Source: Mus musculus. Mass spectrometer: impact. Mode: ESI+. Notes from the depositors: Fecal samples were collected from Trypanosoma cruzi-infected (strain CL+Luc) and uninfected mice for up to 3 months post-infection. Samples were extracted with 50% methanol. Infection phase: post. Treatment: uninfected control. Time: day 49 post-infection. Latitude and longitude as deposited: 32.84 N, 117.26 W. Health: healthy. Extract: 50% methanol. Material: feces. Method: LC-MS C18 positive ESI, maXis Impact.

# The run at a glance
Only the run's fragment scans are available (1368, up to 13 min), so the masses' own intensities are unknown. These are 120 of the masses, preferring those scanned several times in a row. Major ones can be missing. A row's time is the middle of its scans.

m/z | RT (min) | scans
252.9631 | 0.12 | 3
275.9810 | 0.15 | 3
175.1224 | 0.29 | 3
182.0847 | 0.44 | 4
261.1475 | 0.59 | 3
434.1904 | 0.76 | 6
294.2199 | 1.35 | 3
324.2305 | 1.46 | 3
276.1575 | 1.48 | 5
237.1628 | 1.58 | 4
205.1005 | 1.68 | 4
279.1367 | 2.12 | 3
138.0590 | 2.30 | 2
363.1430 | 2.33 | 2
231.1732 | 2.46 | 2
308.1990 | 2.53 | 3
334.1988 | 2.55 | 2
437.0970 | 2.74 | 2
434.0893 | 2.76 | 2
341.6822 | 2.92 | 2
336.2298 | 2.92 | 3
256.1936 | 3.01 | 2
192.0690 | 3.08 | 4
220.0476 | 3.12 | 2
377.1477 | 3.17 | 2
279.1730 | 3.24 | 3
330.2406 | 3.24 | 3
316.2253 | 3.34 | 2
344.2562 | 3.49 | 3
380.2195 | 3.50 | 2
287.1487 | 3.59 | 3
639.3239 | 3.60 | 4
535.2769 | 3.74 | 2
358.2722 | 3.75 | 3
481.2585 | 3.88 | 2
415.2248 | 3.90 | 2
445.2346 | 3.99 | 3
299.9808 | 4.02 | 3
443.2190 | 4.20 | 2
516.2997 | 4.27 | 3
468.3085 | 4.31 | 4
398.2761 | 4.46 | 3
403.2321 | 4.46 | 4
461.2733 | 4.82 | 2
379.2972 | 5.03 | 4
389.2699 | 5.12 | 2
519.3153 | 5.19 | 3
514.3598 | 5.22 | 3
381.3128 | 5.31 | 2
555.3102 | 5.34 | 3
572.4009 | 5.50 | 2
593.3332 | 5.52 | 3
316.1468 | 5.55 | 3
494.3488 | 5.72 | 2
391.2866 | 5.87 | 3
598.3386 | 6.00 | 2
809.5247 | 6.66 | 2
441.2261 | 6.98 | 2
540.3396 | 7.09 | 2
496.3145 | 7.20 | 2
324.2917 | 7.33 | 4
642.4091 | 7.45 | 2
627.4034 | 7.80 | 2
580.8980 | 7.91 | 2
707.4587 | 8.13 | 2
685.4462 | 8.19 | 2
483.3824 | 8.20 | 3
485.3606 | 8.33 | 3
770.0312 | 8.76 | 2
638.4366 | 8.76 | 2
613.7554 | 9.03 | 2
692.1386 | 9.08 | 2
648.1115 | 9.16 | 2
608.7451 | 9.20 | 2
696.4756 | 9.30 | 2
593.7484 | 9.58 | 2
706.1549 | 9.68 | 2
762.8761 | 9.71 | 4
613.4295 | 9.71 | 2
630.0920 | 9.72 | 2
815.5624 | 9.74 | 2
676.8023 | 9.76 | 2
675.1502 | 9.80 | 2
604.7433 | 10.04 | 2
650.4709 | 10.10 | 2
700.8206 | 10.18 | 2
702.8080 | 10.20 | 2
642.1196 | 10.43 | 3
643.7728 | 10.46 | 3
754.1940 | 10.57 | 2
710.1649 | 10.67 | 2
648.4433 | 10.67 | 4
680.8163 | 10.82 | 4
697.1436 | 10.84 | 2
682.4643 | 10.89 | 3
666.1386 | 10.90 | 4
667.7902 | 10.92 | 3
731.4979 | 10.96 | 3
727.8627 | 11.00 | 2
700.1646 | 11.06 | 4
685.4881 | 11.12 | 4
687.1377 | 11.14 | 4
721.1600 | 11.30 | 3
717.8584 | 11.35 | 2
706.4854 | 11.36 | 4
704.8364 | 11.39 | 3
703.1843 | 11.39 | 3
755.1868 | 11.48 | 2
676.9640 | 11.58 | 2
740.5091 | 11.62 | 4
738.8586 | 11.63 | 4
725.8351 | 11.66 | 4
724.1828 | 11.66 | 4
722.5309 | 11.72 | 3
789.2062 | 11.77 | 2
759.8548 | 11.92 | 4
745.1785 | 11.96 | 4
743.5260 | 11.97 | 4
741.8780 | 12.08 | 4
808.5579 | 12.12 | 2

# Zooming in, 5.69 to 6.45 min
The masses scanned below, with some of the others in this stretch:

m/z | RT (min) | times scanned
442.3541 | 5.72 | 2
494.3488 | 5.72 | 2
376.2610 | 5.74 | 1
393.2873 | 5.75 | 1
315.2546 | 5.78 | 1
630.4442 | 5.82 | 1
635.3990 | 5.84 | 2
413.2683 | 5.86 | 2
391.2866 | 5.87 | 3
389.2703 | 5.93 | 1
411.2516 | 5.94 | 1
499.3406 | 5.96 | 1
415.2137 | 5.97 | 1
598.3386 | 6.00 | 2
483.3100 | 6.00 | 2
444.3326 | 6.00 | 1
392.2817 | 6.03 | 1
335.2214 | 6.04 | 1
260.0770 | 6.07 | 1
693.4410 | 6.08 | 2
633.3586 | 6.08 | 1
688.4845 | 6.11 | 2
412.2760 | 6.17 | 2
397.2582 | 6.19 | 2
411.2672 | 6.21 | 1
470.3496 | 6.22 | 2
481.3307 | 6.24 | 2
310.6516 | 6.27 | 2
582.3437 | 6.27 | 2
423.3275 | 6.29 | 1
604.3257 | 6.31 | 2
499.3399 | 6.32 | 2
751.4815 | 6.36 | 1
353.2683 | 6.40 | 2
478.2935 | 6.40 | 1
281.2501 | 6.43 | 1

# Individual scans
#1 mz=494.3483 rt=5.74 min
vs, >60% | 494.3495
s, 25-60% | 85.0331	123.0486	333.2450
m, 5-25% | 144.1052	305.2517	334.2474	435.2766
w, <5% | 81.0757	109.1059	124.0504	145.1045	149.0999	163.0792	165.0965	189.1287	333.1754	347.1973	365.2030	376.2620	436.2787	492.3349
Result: Tentative composition C28H48NO6+. This scan alone may not settle the call.

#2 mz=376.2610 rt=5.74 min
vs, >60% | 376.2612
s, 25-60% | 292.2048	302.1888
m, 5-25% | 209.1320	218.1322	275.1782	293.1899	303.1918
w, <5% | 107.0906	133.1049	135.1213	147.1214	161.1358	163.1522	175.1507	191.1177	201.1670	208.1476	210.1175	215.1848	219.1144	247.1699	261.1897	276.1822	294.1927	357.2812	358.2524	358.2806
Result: Tentatively CC(C)(C)C(=O)Nc1cc(NC(=O)C(C)(C)C)cc(NC(=O)C(C)(C)C)c1 (C21H33N3O3, [M+H]+). Likely class: Benzene and substituted derivatives.
Structure candidates for C21H33N3O3 [M+H]+, most likely first:
CC(C)(C)C(=O)Nc1cc(NC(=O)C(C)(C)C)cc(NC(=O)C(C)(C)C)c1 (0.68)
none of these (0.32)
Peak formulas, by exact mass:
161.1358 = C12H17+
191.1177 = C11H15N2O+
201.1670 = C15H21+
208.1476 = C11H18N3O+
209.1320 = C11H17N2O2+
218.1322 = C12H16N3O+
219.1144 = C12H15N2O2+
247.1699 = C16H23O2+
261.1897 = C17H25O2+
275.1782 = C16H23N2O2+
292.2048 = C16H26N3O2+ loss of C5H8O
302.1888 = C17H24N3O2+ loss of C4H10O
358.2524 = C21H32N3O2+ loss of H2O
376.2612 = C21H34N3O3+ precursor

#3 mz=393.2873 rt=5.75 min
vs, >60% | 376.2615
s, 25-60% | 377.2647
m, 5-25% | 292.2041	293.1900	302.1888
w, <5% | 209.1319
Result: Appears at about the same time as scan 2, and the two masses fit one molecule, C21H33N3O3, as [M+H]+ there and [M+NH4]+ here. Tentatively CC(C)(C)C(=O)Nc1cc(NC(=O)C(C)(C)C)cc(NC(=O)C(C)(C)C)c1 (C21H33N3O3, [M+NH4]+). Likely class: Benzene and substituted derivatives.
Structure candidates for C21H33N3O3 [M+NH4]+, most likely first:
CC(C)(C)C(=O)Nc1cc(NC(=O)C(C)(C)C)cc(NC(=O)C(C)(C)C)c1 (0.67)
N-[3,5-bis(2-methylbutanoylamino)phenyl]-2-methylbutanamide, CCC(C)C(=O)Nc1cc(NC(=O)C(C)CC)cc(NC(=O)C(C)CC)c1 (0.05)
none of these (0.28)
Peak formulas, by exact mass:
209.1319 = C11H17N2O2+
292.2041 = C16H26N3O2+
293.1900 = C16H25N2O3+
376.2615 = C21H34N3O3+ loss of NH3

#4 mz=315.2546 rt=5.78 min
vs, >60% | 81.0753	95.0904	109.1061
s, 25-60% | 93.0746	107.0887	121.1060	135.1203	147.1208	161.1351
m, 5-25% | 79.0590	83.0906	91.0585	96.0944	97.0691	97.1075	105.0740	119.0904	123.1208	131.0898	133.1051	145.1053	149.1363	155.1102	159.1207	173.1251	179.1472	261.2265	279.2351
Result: C18H35O4+; most likely C18H34O4 as [M+H]+. No structure assigned. Much of the strong signal is not assigned to this ion.

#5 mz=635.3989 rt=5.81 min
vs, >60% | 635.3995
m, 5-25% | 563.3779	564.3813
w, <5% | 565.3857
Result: C30H60NaO12+; most likely C30H60O12 as [M+Na]+. No structure assigned. This ion alone may not settle the call.
Peak formulas, by exact mass:
563.3779 = C27H56NaO10+ loss of C3H4O2
635.3995 = C30H60NaO12+ precursor

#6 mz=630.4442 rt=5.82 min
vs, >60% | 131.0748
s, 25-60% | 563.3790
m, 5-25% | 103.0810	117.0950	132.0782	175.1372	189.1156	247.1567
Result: Comes out with scan 5, and the two masses fit one molecule, C30H60O12, as [M+Na]+ there and [M+NH4]+ here. So this ion is probably C30H64NO12+.
Peak formulas, by exact mass:
189.1156 = C9H17O4+
247.1567 = C12H23O5+
563.3790 = C29H55O10+

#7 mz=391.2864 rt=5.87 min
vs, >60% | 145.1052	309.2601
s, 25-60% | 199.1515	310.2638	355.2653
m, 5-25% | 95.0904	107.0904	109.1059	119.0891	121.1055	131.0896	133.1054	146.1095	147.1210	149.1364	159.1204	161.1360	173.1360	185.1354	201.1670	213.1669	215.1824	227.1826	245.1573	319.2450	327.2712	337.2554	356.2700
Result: Putatively 12-Ketolithocholic acid (C24H38O4, [M+H]+): CC(CCC(=O)O)C1CCC2C3CCC4CC(O)CCC4(C)C3CC(=O)C12C. Compound class: Lipids and lipid-like molecules / Steroids and steroid derivatives.
Peak formulas, by exact mass:
173.1360 = C13H17+
185.1354 = C14H17+
199.1515 = C15H19+
201.1670 = C15H21+
213.1669 = C16H21+
215.1824 = C16H23+
227.1826 = C17H23+
245.1573 = C16H21O2+
309.2601 = C23H33+
319.2450 = C24H31+
327.2712 = C23H35O+ loss of CH2O2 + H2O
337.2554 = C24H33O+ loss of 3 H2O
355.2653 = C24H35O2+ loss of 2 H2O

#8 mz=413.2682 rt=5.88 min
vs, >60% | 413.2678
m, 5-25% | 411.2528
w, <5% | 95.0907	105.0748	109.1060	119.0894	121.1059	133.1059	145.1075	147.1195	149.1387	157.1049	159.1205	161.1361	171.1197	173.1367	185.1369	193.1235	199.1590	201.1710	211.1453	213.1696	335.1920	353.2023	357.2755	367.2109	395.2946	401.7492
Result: Appears at about the same time as scan 7, and together they fit one molecule, C24H38O4, as [M+H]+ there and [M+Na]+ here. So this ion is probably C24H38NaO4+.

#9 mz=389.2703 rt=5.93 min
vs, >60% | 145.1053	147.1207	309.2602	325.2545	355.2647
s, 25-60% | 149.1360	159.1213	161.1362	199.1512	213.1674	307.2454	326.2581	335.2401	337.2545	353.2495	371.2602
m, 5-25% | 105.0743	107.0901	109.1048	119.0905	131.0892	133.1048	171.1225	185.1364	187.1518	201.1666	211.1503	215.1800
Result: Tentatively 3,12-Diketocholanic acid, CC(CCC(=O)O)C1CCC2C3CCC4CC(=O)CCC4(C)C3CC(=O)C12C (C24H36O4, [M+H]+).

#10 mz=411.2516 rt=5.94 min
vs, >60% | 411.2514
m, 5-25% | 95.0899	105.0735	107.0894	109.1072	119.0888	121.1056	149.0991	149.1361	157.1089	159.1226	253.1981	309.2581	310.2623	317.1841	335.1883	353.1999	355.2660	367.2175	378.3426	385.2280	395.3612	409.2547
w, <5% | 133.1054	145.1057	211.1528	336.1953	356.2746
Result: Appears at about the same time as scan 9, and together they fit one molecule, C24H36O4, as [M+H]+ there and [M+Na]+ here. The ion is then C24H36NaO4+.

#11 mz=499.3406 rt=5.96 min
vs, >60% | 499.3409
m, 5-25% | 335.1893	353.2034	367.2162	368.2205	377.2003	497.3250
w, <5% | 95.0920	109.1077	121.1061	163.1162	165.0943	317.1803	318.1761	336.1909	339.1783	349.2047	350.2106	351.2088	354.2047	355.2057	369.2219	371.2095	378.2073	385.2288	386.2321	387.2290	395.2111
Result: Tentative composition C29H48NaO5+. This scan alone may not settle the call.

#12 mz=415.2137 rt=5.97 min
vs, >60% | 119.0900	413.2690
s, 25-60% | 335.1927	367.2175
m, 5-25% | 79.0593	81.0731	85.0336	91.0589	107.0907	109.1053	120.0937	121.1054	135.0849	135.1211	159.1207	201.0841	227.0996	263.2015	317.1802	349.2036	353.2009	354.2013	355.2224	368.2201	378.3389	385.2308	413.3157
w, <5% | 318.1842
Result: Tentative composition C24H31O6+. Much of the strong signal is not assigned to this ion.

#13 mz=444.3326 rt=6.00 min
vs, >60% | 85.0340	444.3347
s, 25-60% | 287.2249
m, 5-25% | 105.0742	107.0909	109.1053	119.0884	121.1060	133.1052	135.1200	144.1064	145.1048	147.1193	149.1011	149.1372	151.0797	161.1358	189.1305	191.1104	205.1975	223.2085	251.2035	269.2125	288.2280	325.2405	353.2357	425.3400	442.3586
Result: Tentative composition C24H46NO6+.

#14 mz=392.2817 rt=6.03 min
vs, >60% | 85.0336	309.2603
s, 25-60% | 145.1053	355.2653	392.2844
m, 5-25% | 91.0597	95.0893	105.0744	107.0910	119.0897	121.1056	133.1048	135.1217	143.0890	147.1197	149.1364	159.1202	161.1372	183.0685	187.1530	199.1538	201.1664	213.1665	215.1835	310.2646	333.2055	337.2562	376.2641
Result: Tentative composition C23H38NO4+. Much of the strong signal is not assigned to this ion.

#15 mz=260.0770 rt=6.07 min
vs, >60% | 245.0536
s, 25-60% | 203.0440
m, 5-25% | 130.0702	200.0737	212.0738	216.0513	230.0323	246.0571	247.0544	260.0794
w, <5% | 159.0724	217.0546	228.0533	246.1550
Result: C14H14NO2S+; most likely C14H13NO2S as [M+H]+. No structure assigned.
Peak formulas, by exact mass:
200.0737 = C12H10NO2+ loss of C2H4S
212.0738 = C13H10NO2+ loss of CH4S
216.0513 = C12H10NOS+ loss of C2H4O
260.0794 = C14H14NO2S+ precursor

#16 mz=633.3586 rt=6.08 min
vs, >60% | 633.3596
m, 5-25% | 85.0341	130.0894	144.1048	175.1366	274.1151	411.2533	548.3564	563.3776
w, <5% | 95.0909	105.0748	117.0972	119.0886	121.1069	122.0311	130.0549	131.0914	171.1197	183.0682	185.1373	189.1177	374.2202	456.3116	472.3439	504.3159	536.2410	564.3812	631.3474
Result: Precursor loses C5H7NO3 to 504.3159. Formula: undetermined. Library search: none.

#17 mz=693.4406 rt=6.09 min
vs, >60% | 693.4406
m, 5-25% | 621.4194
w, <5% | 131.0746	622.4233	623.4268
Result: C33H66NaO13+; most likely C33H66O13 as [M+Na]+. No structure assigned. This ion alone may not settle the call.
Peak formulas, by exact mass:
621.4194 = C30H62NaO11+ loss of C3H4O2
693.4406 = C33H66NaO13+ precursor

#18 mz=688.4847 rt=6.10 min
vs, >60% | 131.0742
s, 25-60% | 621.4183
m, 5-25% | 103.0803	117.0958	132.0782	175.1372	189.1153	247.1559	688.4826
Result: Elutes with scan 17, and the two masses fit one molecule, C33H66O13, as [M+Na]+ there and [M+NH4]+ here. The ion is then C33H70NO13+.
Peak formulas, by exact mass:
189.1153 = C9H17O4+
247.1559 = C12H23O5+

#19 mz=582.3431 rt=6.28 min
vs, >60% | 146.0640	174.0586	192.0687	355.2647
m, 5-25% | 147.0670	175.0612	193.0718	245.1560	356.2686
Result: Ion formula C34H48NO7+; adduct and structure open. This scan alone may not settle the call.

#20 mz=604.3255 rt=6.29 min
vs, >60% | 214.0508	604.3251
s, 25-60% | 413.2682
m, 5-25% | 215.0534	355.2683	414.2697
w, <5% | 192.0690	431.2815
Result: Tentative composition C34H47NNaO7+.
Structure candidates for C34H47NO7 [M+Na]+, most likely first:
CC(CCC(=O)O)C1CCC2C3C(O)CC4CC(OC(=O)CC5C(=O)Nc6ccccc65)CCC4(C)C3CC(O)C12C (in silico) (0.23)
none of these (0.77)
Peak formulas, by exact mass:
192.0690 = C10H10NO3+
355.2683 = C24H35O2+
604.3251 = C34H47NNaO7+ precursor

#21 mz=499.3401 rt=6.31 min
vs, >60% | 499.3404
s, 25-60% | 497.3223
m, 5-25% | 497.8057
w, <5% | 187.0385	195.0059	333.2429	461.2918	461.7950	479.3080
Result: Tentative formulas, best first: C26H47N2O7+, score 0.46. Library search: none.

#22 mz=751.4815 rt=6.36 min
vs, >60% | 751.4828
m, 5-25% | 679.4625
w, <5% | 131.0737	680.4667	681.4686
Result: Tentative composition C36H72NaO14+. This ion alone may not settle the call.

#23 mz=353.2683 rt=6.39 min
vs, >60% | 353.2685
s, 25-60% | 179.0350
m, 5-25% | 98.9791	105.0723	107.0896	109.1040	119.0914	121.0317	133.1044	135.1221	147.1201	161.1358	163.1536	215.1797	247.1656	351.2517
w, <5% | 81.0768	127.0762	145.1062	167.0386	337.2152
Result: Tentative composition C21H37O4+. This scan alone may not settle the call.

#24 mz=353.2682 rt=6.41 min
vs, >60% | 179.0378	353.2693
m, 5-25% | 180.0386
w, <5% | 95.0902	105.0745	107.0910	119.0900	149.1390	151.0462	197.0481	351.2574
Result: Tentative composition C21H37O4+. This scan alone may not settle the call.

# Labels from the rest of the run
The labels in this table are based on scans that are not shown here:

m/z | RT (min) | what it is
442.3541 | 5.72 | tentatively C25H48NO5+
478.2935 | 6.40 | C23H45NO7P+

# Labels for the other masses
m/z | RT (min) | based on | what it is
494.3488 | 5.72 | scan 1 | tentatively C28H48NO6+
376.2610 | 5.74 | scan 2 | tentatively CC(C)(C)C(=O)Nc1cc(NC(=O)C(C)(C)C)cc(NC(=O)C(C)(C)C)c1, C21H33N3O3 [M+H]+, usually a lab contaminant
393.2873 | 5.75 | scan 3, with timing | probably [M+NH4]+ of the molecule that gives 376.2610 (C21H33N3O3), usually a lab contaminant
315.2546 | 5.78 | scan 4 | probably C18H34O4 [M+H]+ (the spectrum may be mixed)
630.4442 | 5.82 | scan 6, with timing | probably [M+NH4]+ of the molecule that gives 635.3990 (C30H60O12)
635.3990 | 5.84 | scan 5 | probably C30H60O12 [M+Na]+
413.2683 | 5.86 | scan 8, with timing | probably [M+Na]+ of the molecule that gives 391.2866 (putatively 12-Ketolithocholic acid)
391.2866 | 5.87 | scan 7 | putatively 12-Ketolithocholic acid, C24H38O4 [M+H]+
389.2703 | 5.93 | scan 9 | tentatively 3,12-Diketocholanic acid, C24H36O4 [M+H]+
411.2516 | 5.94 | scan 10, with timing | probably [M+Na]+ of the molecule that gives 389.2703 (tentatively 3,12-Diketocholanic acid)
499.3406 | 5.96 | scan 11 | tentatively C29H48NaO5+
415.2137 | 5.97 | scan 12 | tentatively C24H31O6+ (the spectrum may be mixed)
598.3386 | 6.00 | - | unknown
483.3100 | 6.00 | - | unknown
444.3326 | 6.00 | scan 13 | tentatively C24H46NO6+
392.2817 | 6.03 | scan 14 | tentatively C23H38NO4+ (the spectrum may be mixed)
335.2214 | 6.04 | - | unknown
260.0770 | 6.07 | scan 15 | probably C14H13NO2S [M+H]+
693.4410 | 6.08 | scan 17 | probably C33H66O13 [M+Na]+
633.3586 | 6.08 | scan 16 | unknown
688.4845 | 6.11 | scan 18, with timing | probably [M+NH4]+ of the molecule that gives 693.4410 (C33H66O13)
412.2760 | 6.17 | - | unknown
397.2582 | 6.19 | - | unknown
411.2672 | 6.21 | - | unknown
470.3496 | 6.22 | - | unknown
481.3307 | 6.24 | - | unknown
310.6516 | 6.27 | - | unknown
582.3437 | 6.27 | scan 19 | probably C34H48NO7+
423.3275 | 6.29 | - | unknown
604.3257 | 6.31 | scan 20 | tentatively C34H47NNaO7+
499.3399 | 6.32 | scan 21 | unknown
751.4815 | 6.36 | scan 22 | tentatively C36H72NaO14+
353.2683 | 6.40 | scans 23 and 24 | tentatively C21H37O4+
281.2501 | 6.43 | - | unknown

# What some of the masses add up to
- At 5.74 min, 2 masses probably come from one molecule, tentatively CC(C)(C)C(=O)Nc1cc(NC(=O)C(C)(C)C)cc(NC(=O)C(C)(C)C)c1 (C21H33N3O3), usually a lab contaminant: 376.2610 [M+H]+ and 393.2873 [M+NH4]+.
- At 5.84 min, 2 masses probably come from one molecule, C30H60O12: 635.3990 [M+Na]+ and 630.4442 [M+NH4]+.
- At 5.87 min, 2 masses probably come from one molecule, putatively 12-Ketolithocholic acid (C24H38O4): 391.2866 [M+H]+ and 413.2683 [M+Na]+.
- At 5.93 min, 2 masses probably come from one molecule, tentatively 3,12-Diketocholanic acid (C24H36O4): 389.2703 [M+H]+ and 411.2516 [M+Na]+.
- At 6.08 min, 2 masses probably come from one molecule, C33H66O13: 693.4410 [M+Na]+ and 688.4845 [M+NH4]+.